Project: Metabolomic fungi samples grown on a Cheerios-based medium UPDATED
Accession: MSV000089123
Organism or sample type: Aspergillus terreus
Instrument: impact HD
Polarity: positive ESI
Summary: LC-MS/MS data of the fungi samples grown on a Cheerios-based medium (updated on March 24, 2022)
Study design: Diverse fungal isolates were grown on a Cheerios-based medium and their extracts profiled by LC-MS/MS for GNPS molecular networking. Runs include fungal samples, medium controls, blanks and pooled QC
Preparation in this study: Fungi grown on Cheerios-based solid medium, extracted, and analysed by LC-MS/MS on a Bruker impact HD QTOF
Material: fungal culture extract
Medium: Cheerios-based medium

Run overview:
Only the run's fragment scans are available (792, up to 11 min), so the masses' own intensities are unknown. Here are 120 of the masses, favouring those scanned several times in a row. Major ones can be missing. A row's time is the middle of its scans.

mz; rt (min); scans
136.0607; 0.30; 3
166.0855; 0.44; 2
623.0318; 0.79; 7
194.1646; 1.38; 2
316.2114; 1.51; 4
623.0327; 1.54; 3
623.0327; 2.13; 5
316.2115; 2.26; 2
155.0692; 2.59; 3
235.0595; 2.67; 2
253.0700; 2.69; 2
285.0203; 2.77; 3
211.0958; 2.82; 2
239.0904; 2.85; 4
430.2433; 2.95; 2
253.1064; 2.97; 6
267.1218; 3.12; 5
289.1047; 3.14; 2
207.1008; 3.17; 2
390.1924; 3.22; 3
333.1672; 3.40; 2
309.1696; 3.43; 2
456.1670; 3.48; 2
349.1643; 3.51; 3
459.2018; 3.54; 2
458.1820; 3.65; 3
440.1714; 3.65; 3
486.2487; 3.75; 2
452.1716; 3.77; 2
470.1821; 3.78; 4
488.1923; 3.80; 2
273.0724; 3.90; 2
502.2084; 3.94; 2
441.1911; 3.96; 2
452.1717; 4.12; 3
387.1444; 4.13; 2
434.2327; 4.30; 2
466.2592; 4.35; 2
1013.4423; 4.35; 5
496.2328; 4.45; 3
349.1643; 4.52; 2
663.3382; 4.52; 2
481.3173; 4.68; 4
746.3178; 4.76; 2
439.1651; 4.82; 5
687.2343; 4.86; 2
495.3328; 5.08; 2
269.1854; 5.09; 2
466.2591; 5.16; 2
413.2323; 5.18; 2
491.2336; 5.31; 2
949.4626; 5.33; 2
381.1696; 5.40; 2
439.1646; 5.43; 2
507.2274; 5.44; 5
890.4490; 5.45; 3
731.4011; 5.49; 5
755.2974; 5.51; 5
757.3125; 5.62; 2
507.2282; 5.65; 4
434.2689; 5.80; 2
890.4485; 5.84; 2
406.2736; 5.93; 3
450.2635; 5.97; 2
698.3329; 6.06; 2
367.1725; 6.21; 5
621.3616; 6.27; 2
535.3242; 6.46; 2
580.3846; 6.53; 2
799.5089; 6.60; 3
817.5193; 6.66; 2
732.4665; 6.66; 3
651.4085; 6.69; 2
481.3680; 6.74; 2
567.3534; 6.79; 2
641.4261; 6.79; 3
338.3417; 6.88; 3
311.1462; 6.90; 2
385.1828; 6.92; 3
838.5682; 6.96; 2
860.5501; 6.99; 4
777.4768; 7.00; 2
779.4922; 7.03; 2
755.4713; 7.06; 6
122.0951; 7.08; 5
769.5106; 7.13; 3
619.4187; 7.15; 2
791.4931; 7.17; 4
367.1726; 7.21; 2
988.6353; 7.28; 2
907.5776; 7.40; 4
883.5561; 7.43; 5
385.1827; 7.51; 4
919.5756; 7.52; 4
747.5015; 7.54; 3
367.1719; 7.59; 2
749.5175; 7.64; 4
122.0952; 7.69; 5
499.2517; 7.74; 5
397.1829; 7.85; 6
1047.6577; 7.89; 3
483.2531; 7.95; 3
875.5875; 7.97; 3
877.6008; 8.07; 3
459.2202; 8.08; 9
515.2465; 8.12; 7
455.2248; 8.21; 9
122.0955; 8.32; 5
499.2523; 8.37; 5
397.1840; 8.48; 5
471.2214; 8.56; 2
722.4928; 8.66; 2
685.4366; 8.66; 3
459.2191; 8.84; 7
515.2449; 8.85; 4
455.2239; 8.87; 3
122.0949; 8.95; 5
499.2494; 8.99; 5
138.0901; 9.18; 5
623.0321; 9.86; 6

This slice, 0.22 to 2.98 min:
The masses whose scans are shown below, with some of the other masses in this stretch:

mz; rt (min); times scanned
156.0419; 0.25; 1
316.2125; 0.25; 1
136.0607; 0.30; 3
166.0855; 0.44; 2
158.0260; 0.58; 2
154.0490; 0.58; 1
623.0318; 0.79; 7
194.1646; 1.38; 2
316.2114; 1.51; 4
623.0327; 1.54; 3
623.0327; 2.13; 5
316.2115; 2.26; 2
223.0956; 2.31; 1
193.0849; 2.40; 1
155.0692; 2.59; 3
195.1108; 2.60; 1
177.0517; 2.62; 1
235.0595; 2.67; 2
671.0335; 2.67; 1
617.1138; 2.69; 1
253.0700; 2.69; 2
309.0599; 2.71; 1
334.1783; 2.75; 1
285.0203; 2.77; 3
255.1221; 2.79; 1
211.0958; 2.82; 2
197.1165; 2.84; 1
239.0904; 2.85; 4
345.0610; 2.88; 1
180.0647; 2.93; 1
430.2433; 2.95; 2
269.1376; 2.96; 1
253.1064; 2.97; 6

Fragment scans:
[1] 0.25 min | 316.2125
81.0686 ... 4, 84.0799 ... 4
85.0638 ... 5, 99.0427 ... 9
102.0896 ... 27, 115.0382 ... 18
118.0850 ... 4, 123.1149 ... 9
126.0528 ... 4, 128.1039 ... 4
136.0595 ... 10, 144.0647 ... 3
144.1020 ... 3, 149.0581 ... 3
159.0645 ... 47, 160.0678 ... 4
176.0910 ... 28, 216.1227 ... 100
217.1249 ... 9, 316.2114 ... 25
Tentatively COC(=O)CCC(=O)OCCN1C(C)(C)CC(O)CC1(C)C or a related isomer (C16H29NO5, [M+H]+).
Fragment ions: 81.0686 C6H9+; 84.0799 C5H10N+; 85.0638 C5H9O+; 99.0427 C5H7O2+; 115.0382 C5H7O3+; 136.0595 C4H10NO4+; 159.0645 C7H11O4+; 176.0910 C7H14NO4+; 216.1227 C10H18NO4+; 316.2114 precursor
Possible structures for C16H29NO5 [M+H]+ (probability): COC(=O)CCC(=O)OCCN1C(C)(C)CC(O)CC1(C)C 37%; C=C(CC(=O)OC)OOCCN1C(C)(C)CC(O)CC1(C)C 6%; COC(=O)CCC(=O)OCCN1C(C)(C)CCC(O)C1(C)C 3%; other 54%

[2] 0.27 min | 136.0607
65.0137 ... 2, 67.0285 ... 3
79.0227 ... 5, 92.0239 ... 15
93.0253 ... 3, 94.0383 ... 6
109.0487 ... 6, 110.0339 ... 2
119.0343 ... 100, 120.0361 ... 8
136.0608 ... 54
The ion is C5H6N5+. Class: Imidazopyrimidines.
Fragment ions: 92.0239 C4H2N3+ loss of CH4N2; 94.0383 C4H4N3+ loss of CH2N2; 119.0343 C5H3N4+ loss of NH3; 136.0608 precursor

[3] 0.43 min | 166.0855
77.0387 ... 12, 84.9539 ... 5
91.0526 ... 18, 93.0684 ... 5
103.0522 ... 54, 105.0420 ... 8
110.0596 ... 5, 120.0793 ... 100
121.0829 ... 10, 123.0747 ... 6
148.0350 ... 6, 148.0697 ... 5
Tentatively Phenylalanine, NC(Cc1ccccc1)C(=O)O (C9H11NO2, [M+H]+). This scan alone may not settle the call.
Fragment ions: 77.0387 C6H5+ loss of C3H7NO2; 91.0526 C7H7+ loss of C2H5NO2; 93.0684 C7H9+ loss of C2H3NO2; 110.0596 C6H8NO+ loss of C3H4O; 120.0793 C8H10N+ loss of CH2O2
Possible structures for C9H11NO2 [M+H]+ (probability): Phenylalanine, NC(Cc1ccccc1)C(=O)O 54%; other 46%

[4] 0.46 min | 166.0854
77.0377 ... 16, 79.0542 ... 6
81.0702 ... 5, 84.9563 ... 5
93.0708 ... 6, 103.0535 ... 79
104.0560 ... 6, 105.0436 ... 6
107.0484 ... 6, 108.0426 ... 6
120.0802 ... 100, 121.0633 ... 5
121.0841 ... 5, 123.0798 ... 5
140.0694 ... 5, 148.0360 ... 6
Level 3: C9H11NO2 | [M+H]+ | Phenylalanine or isomer | NC(Cc1ccccc1)C(=O)O. Compound class: Organic acids and derivatives > Carboxylic acids and derivatives.
Fragment ions: 77.0377 C6H5+ loss of C3H7NO2; 79.0542 C6H7+ loss of C3H5NO2; 103.0535 C8H7+ loss of CH5NO2; 107.0484 C7H7O+ loss of C2H5NO; 120.0802 C8H10N+ loss of CH2O2

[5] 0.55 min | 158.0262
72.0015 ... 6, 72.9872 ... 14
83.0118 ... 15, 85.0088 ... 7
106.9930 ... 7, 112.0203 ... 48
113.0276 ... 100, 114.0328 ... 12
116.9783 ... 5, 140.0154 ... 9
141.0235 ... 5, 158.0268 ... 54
The ion is C6H8NO2S+. This scan alone may not settle the call.

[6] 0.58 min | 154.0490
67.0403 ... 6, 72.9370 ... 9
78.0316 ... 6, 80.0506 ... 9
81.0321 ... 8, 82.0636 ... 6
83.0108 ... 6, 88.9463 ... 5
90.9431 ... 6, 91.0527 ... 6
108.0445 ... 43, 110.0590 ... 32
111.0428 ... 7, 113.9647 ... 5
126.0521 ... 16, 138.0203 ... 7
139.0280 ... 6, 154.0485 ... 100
Likely formula C7H7NO3 ([M+H]+, ion C7H8NO3+).
Fragment ions: 81.0321 C5H5O+ loss of C2H3NO2; 82.0636 C5H8N+ loss of C2O3; 108.0445 C6H6NO+ loss of CH2O2; 110.0590 C6H8NO+ loss of CO2; 111.0428 C6H7O2+ loss of HNCO; 154.0485 precursor

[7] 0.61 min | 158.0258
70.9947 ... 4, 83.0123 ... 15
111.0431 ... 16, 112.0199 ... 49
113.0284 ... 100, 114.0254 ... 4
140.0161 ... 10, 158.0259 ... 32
Likely Cc1ncsc1CC(=O)O (C6H7NO2S, [M+H]+).
Fragment ions: 70.9947 C3H3S+ loss of C3H5NO2; 83.0123 C4H3O2+ loss of C2H5NS; 111.0431 C6H7O2+ loss of HNS; 112.0199 C5H6NS+ loss of CH2O2; 140.0161 C6H6NOS+ loss of H2O; 158.0259 precursor
Possible structures for C6H7NO2S [M+H]+ (probability): Cc1ncsc1CC(=O)O 73%; other 27%

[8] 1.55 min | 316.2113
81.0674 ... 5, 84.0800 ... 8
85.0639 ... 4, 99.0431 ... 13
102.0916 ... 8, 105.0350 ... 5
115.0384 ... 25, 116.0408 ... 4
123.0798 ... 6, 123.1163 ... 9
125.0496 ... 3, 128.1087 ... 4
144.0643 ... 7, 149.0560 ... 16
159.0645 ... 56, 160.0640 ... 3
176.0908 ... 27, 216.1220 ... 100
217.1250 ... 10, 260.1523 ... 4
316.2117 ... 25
Tentatively COC(=O)CCC(=O)OCCN1C(C)(C)CC(O)CC1(C)C (C16H29NO5, [M+H]+).
Fragment ions: 84.0800 C5H10N+; 99.0431 C5H7O2+; 102.0916 C5H12NO+; 115.0384 C5H7O3+; 123.0798 C8H11O+; 123.1163 C9H15+; 144.0643 C6H10NO3+; 159.0645 C7H11O4+; 176.0908 C7H14NO4+; 216.1220 C10H18NO4+; 316.2117 precursor
Possible structures for C16H29NO5 [M+H]+ (probability): COC(=O)CCC(=O)OCCN1C(C)(C)CC(O)CC1(C)C 51%; C=C(CC(=O)OC)OOCCN1C(C)(C)CC(O)CC1(C)C 6%; COC(=O)CCC(=O)OCCN1C(C)(C)CCC(O)C1(C)C 3%; other 40%

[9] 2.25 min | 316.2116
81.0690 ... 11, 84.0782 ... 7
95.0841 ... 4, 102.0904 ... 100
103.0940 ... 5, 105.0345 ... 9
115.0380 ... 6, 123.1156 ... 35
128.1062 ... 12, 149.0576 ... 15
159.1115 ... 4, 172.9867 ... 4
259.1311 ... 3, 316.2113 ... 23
Likely formula C16H29NO5 ([M+H]+, ion C16H30NO5+). Class: Fatty Acyls.
Fragment ions: 81.0690 C6H9+; 102.0904 C5H12NO+; 115.0380 C5H7O3+; 123.1156 C9H15+; 128.1062 C7H14NO+; 316.2113 precursor
Possible structures for C16H29NO5 [M+H]+ (probability): COC(=O)CCC(=O)OCCN1C(C)(C)CC(O)CC1(C)C 11%; CC1(C)CC(OC(=O)CCCC(=O)O)CC(C)(C)N1CCO (in silico) 3%; COC(=O)CCC(=O)OC1CC(C)(C)N(CCO)C(C)(C)C1 (in silico) 3%; other 83%

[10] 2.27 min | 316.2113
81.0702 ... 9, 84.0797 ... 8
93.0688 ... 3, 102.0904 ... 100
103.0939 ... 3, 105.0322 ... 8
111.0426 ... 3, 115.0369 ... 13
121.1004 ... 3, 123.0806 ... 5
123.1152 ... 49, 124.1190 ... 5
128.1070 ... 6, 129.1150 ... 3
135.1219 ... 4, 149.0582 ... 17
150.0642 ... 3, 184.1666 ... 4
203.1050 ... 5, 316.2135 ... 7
Likely formula C16H29NO5 ([M+H]+, ion C16H30NO5+). Class: Fatty Acyls.
Fragment ions: 81.0702 C6H9+; 84.0797 C5H10N+; 102.0904 C5H12NO+; 105.0322 C7H5O+; 123.0806 C8H11O+; 123.1152 C9H15+; 128.1070 C7H14NO+; 149.0582 C9H9O2+; 203.1050 C13H15O2+; 316.2135 precursor
Possible structures for C16H29NO5 [M+H]+ (probability): COC(=O)CCC(=O)OCCN1C(C)(C)CC(O)CC1(C)C 11%; CC1(C)CC(OC(=O)CCCC(=O)O)CC(C)(C)N1CCO (in silico) 3%; COC(=O)CCC(=O)OC1CC(C)(C)N(CCO)C(C)(C)C1 (in silico) 3%; other 83%

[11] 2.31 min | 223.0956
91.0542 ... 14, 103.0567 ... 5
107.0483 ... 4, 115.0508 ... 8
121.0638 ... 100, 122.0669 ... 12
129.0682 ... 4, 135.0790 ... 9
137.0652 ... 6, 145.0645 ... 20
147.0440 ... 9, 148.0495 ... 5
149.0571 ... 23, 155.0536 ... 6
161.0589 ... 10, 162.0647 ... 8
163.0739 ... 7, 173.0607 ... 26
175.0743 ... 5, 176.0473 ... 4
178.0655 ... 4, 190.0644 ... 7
Likely formula C12H14O4 ([M+H]+, ion C12H15O4+).
Fragment ions: 91.0542 C7H7+; 107.0483 C7H7O+; 121.0638 C8H9O+; 135.0790 C9H11O+ loss of C3H4O3; 145.0645 C10H9O+ loss of C2H6O3; 147.0440 C9H7O2+ loss of C3H8O2; 161.0589 C10H9O2+ loss of C2H6O2; 163.0739 C10H11O2+ loss of C2H4O2; 175.0743 C11H11O2+ loss of CH4O2

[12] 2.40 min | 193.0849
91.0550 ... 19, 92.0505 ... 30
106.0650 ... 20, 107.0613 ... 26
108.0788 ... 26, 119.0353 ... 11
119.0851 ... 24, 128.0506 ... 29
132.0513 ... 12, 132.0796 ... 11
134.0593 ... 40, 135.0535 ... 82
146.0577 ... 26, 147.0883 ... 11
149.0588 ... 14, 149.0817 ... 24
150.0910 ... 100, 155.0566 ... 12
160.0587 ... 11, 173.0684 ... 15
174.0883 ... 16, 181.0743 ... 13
Neutral losses: C2H2O3 to 119.0851. Fragments with one fitting formula: 119.0851 C9H11+, 91.0550 C7H7+.

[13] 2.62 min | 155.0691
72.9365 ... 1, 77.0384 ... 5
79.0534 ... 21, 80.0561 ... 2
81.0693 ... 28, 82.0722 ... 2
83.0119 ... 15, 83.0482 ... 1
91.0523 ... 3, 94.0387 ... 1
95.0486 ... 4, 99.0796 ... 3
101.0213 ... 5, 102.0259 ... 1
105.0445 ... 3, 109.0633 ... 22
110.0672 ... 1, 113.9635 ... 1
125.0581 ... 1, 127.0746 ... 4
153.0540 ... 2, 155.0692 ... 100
Likely formula C8H10O3 ([M+H]+, ion C8H11O3+). Class: Pyrans.
Fragment ions: 77.0384 C6H5+ loss of C2H6O3; 79.0534 C6H7+ loss of C2H4O3; 81.0693 C6H9+ loss of C2H2O3; 83.0119 C4H3O2+ loss of C4H8O; 83.0482 C5H7O+ loss of C3H4O2; 95.0486 C6H7O+ loss of C2H4O2; 99.0796 C6H11O+ loss of C2O2; 109.0633 C7H9O+ loss of CH2O2; 125.0581 C7H9O2+ loss of CH2O; 127.0746 C7H11O2+ loss of CO; 155.0692 precursor

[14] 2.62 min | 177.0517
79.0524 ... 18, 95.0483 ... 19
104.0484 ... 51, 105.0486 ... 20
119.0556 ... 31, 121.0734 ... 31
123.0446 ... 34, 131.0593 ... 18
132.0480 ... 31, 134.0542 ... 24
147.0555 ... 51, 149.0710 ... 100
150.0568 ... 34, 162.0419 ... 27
Elutes with scan 13, and the two masses fit one molecule, C8H10O3, as [M+H]+ there and [M+Na]+ here. So this ion is probably C8H10NaO3+.

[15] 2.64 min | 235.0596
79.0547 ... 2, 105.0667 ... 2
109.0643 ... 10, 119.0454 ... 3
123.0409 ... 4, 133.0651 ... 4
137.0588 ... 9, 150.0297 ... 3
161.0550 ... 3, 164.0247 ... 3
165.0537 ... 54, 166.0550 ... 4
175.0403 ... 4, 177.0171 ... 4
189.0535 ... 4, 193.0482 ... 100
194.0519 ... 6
The ion is C12H11O5+.
Fragment ions: 133.0651 C9H9O+; 137.0588 C8H9O2+ loss of C4H2O3; 165.0537 C9H9O3+ loss of C3H2O2; 193.0482 C10H9O4+ loss of C2H2O

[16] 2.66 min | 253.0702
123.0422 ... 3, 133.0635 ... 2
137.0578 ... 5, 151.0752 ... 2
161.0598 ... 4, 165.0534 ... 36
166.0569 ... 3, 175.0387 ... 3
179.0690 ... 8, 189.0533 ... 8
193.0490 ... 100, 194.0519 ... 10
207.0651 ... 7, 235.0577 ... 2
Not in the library, but it fragments like Asperochrin F (CC1OC(=O)c2c(ccc(O)c2O)C1O) offset by +42.0106 = +C2H2O. That gives C12H12O6 ([M+H]+). Most simply an acetyl group added, position undetermined. The link is tentative.
Fragment ions: 133.0635 C9H9O+; 151.0752 C9H11O2+; 161.0598 C10H9O2+ loss of C2H4O4; 165.0534 C9H9O3+ loss of C3H4O3; 175.0387 C10H7O3+ loss of C2H6O3; 179.0690 C10H11O3+ loss of C2H2O3; 189.0533 C11H9O3+ loss of CH2O2 + H2O; 193.0490 C10H9O4+ loss of C2H4O2; 207.0651 C11H11O4+ loss of CH2O2; 235.0577 C12H11O5+ loss of H2O

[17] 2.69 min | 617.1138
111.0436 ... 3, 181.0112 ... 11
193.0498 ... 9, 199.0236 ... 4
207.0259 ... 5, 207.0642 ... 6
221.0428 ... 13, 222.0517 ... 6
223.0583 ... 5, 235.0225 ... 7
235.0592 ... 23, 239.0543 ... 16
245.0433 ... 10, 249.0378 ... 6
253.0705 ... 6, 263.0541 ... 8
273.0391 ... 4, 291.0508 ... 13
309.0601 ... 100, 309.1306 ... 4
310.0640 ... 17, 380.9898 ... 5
The ion at 309.0601 would be the monomer if this is a proton-bound dimer. Candidate ion formulas, none certain: C26H26NaO16+ 0.10.

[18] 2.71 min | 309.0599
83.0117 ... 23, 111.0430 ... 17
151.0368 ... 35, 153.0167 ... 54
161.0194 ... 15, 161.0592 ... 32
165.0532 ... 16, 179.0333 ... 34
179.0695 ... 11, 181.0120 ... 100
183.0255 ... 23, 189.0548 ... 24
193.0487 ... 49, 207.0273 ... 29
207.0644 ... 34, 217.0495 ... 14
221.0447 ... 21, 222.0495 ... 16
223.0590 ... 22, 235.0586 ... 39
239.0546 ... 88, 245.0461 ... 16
Tentative composition C14H13O8+.
Fragment ions: 83.0117 C4H3O2+; 111.0430 C6H7O2+; 153.0167 C7H5O4+; 161.0592 C10H9O2+; 165.0532 C9H9O3+; 179.0333 C9H7O4+; 179.0695 C10H11O3+; 181.0120 C8H5O5+; 189.0548 C11H9O3+; 193.0487 C10H9O4+; 207.0273 C10H7O5+; 207.0644 C11H11O4+; 217.0495 C12H9O4+ loss of C2H4O4; 221.0447 C11H9O5+ loss of C3H4O3; 223.0590 C11H11O5+ loss of C3H2O3; 235.0586 C12H11O5+ loss of C2H2O3; 239.0546 C11H11O6+ loss of C3H2O2

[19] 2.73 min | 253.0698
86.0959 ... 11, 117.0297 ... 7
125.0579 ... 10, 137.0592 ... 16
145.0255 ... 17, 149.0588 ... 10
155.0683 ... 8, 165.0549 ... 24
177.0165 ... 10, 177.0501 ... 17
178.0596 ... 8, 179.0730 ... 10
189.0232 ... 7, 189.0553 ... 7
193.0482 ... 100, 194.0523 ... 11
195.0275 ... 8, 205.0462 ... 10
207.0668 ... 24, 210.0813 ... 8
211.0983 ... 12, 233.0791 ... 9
Neutral losses: C2H4O2 to 193.0482.

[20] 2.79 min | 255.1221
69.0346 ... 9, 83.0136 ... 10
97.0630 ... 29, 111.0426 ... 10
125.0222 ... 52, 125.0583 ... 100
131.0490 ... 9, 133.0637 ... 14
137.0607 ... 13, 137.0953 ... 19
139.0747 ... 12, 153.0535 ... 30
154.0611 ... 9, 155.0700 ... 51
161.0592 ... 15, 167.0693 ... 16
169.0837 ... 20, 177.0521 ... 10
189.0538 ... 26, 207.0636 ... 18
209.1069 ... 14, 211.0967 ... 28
Likely formula C13H18O5 ([M+H]+, ion C13H19O5+).
Fragment ions: 83.0136 C4H3O2+; 111.0426 C6H7O2+; 125.0222 C6H5O3+; 125.0583 C7H9O2+; 131.0490 C9H7O+; 133.0637 C9H9O+; 137.0953 C9H13O+; 139.0747 C8H11O2+; 153.0535 C8H9O3+; 155.0700 C8H11O3+; 161.0592 C10H9O2+; 167.0693 C9H11O3+ loss of C4H8O2; 189.0538 C11H9O3+; 207.0636 C11H11O4+; 211.0967 C11H15O4+ loss of C2H4O

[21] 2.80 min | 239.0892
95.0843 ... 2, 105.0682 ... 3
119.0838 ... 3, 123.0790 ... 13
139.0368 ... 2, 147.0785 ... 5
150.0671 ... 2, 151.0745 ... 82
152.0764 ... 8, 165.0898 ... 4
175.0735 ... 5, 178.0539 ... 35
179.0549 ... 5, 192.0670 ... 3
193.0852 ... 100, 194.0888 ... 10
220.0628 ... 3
Likely formula C12H14O5 ([M+H]+, ion C12H15O5+).
Fragment ions: 123.0790 C8H11O+; 151.0745 C9H11O2+ loss of C3H4O3; 165.0898 C10H13O2+ loss of C2H2O3; 175.0735 C11H11O2+ loss of CH2O2 + H2O; 193.0852 C11H13O3+ loss of CH2O2

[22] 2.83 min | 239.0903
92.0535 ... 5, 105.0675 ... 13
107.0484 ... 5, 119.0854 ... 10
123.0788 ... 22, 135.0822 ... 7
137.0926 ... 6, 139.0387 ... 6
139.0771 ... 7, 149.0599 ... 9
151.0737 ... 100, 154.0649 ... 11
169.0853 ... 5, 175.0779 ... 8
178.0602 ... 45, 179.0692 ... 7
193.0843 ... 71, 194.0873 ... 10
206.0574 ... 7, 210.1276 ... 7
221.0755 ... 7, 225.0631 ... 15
Tentatively 46-dimethylcurvulinic acid, CC(=O)c1c(O)c(C)c(O)c(C)c1CC(=O)O or a related isomer (C12H14O5, [M+H]+).
Fragment ions: 107.0484 C7H7O+; 119.0854 C9H11+; 123.0788 C8H11O+; 139.0387 C7H7O3+; 149.0599 C9H9O2+ loss of C3H6O3; 151.0737 C9H11O2+ loss of C3H4O3; 169.0853 C9H13O3+ loss of C3H2O2; 179.0692 C10H11O3+ loss of C2H4O2; 193.0843 C11H13O3+ loss of CH2O2
Possible structures for C12H14O5 [M+H]+ (probability): 46-dimethylcurvulinic acid, CC(=O)c1c(O)c(C)c(O)c(C)c1CC(=O)O 43%; other 57%

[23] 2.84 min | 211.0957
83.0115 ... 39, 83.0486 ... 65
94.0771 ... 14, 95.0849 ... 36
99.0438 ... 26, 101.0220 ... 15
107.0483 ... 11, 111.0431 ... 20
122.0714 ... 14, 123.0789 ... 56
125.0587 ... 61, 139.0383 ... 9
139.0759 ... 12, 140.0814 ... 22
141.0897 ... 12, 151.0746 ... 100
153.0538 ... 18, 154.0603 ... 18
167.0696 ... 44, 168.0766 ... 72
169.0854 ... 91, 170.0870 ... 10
Likely formula C11H14O4 ([M+H]+, ion C11H15O4+). Class: Pyrans.
Fragment ions: 83.0115 C4H3O2+; 83.0486 C5H7O+; 95.0849 C7H11+; 99.0438 C5H7O2+; 101.0220 C4H5O3+; 107.0483 C7H7O+; 111.0431 C6H7O2+; 122.0714 C8H10O+•; 123.0789 C8H11O+ loss of C3H4O3; 125.0587 C7H9O2+ loss of C4H6O2; 139.0383 C7H7O3+ loss of C4H8O; 139.0759 C8H11O2+ loss of C3H4O2; 141.0897 C8H13O2+ loss of C3H2O2; 151.0746 C9H11O2+ loss of C2H4O2; 153.0538 C8H9O3+ loss of C3H6O; 167.0696 C9H11O3+ loss of C2H4O; 168.0766 C9H12O3+•; 169.0854 C9H13O3+ loss of C2H2O
Possible structures for C11H14O4 [M+H]+ (probability): Tetraketide, CC(=O)C(C)c1oc(=O)c(C)c(O)c1C 13%; other 87%

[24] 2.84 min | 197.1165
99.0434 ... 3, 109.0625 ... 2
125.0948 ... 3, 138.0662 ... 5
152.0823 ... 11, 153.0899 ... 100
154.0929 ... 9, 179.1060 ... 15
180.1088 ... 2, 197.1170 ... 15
The ion is C11H17O3+.
Fragment ions: 152.0823 C9H12O2+•; 153.0899 C9H13O2+ loss of C2H4O; 179.1060 C11H15O2+ loss of H2O; 197.1170 precursor

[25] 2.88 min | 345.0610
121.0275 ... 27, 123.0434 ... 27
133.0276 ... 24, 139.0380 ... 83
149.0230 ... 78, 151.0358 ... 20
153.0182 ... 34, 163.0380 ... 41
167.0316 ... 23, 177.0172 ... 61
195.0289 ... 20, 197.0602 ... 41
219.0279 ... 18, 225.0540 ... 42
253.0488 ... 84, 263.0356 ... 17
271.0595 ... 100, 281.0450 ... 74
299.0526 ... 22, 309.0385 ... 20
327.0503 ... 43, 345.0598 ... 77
Likely formula C17H12O8 ([M+H]+, ion C17H13O8+).
Fragment ions: 121.0275 C7H5O2+; 123.0434 C7H7O2+; 133.0276 C8H5O2+; 139.0380 C7H7O3+; 149.0230 C8H5O3+; 153.0182 C7H5O4+; 163.0380 C9H7O3+; 177.0172 C9H5O4+; 195.0289 C9H7O5+; 197.0602 C13H9O2+; 219.0279 C11H7O5+; 225.0540 C14H9O3+; 253.0488 C15H9O4+ loss of C2H4O4; 271.0595 C15H11O5+ loss of C2H2O3; 281.0450 C16H9O5+ loss of CH2O2 + H2O; 299.0526 C16H11O6+ loss of CH2O2; 309.0385 C17H9O6+ loss of 2 H2O; 327.0503 C17H11O7+ loss of H2O; 345.0598 precursor

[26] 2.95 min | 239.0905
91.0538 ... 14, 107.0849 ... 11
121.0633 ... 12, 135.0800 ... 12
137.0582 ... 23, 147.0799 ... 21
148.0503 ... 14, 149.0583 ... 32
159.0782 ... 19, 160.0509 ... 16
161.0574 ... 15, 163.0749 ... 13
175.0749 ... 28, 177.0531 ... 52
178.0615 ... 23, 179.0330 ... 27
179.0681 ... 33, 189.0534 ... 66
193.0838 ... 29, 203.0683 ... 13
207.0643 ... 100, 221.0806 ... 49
Likely formula C12H14O5 ([M+H]+, ion C12H15O5+).
Fragment ions: 91.0538 C7H7+; 107.0849 C8H11+; 121.0633 C8H9O+; 135.0800 C9H11O+; 137.0582 C8H9O2+; 147.0799 C10H11O+ loss of C2H4O4; 148.0503 C9H8O2+•; 149.0583 C9H9O2+ loss of C3H6O3; 160.0509 C10H8O2+•; 163.0749 C10H11O2+ loss of C2H4O3; 175.0749 C11H11O2+ loss of CH2O2 + H2O; 177.0531 C10H9O3+ loss of C2H6O2; 178.0615 C10H10O3+•; 179.0330 C9H7O4+ loss of C3H8O; 189.0534 C11H9O3+; 193.0838 C11H13O3+ loss of CH2O2; 203.0683 C12H11O3+ loss of 2 H2O; 207.0643 C11H11O4+ loss of CH4O; 221.0806 C12H13O4+ loss of H2O

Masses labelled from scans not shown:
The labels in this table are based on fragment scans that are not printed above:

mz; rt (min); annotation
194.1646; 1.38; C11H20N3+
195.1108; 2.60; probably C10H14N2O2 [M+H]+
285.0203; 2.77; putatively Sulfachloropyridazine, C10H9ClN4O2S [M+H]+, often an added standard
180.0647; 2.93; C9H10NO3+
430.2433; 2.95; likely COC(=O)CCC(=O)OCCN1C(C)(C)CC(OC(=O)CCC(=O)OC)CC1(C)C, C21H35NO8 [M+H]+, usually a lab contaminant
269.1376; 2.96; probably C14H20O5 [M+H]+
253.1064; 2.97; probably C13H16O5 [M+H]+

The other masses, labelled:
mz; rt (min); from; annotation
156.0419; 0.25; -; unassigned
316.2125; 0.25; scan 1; tentatively COC(=O)CCC(=O)OCCN1C(C)(C)CC(O)CC1(C)C or an isomer, C16H29NO5 [M+H]+, usually a lab contaminant
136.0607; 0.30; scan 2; C5H6N5+
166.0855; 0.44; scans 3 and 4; tentatively Phenylalanine, C9H11NO2 [M+H]+
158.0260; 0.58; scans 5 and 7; likely Cc1ncsc1CC(=O)O, C6H7NO2S [M+H]+
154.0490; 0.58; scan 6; probably C7H7NO3 [M+H]+
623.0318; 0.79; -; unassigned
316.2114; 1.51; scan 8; tentatively COC(=O)CCC(=O)OCCN1C(C)(C)CC(O)CC1(C)C, C16H29NO5 [M+H]+, usually a lab contaminant
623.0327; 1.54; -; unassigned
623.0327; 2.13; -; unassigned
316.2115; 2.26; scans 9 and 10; probably C16H29NO5 [M+H]+
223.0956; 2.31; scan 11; probably C12H14O4 [M+H]+
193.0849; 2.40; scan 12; unassigned
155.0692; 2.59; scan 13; probably C8H10O3 [M+H]+
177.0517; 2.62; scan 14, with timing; probably [M+Na]+ of the molecule that gives 155.0692 (C8H10O3)
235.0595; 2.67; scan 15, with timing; probably [M+H-H2O]+ of the molecule that gives 253.0700 (C12H12O6)
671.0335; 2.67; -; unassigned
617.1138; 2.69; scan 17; unassigned
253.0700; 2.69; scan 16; probably C12H12O6 [M+H]+
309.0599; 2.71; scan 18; tentatively C14H13O8+
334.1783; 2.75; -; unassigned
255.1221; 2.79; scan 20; probably C13H18O5 [M+H]+
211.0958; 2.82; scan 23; probably C11H14O4 [M+H]+
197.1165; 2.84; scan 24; C11H17O3+
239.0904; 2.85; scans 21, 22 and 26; tentatively 46-dimethylcurvulinic acid or an isomer, C12H14O5 [M+H]+
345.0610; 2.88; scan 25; probably C17H12O8 [M+H]+

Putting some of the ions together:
- At 2.59 min, 2 masses probably come from one molecule, C8H10O3: 155.0692 [M+H]+ and 177.0517 [M+Na]+.
- At 2.69 min, 2 masses probably come from one molecule, C12H12O6: 253.0700 [M+H]+ and 235.0595 [M+H-H2O]+.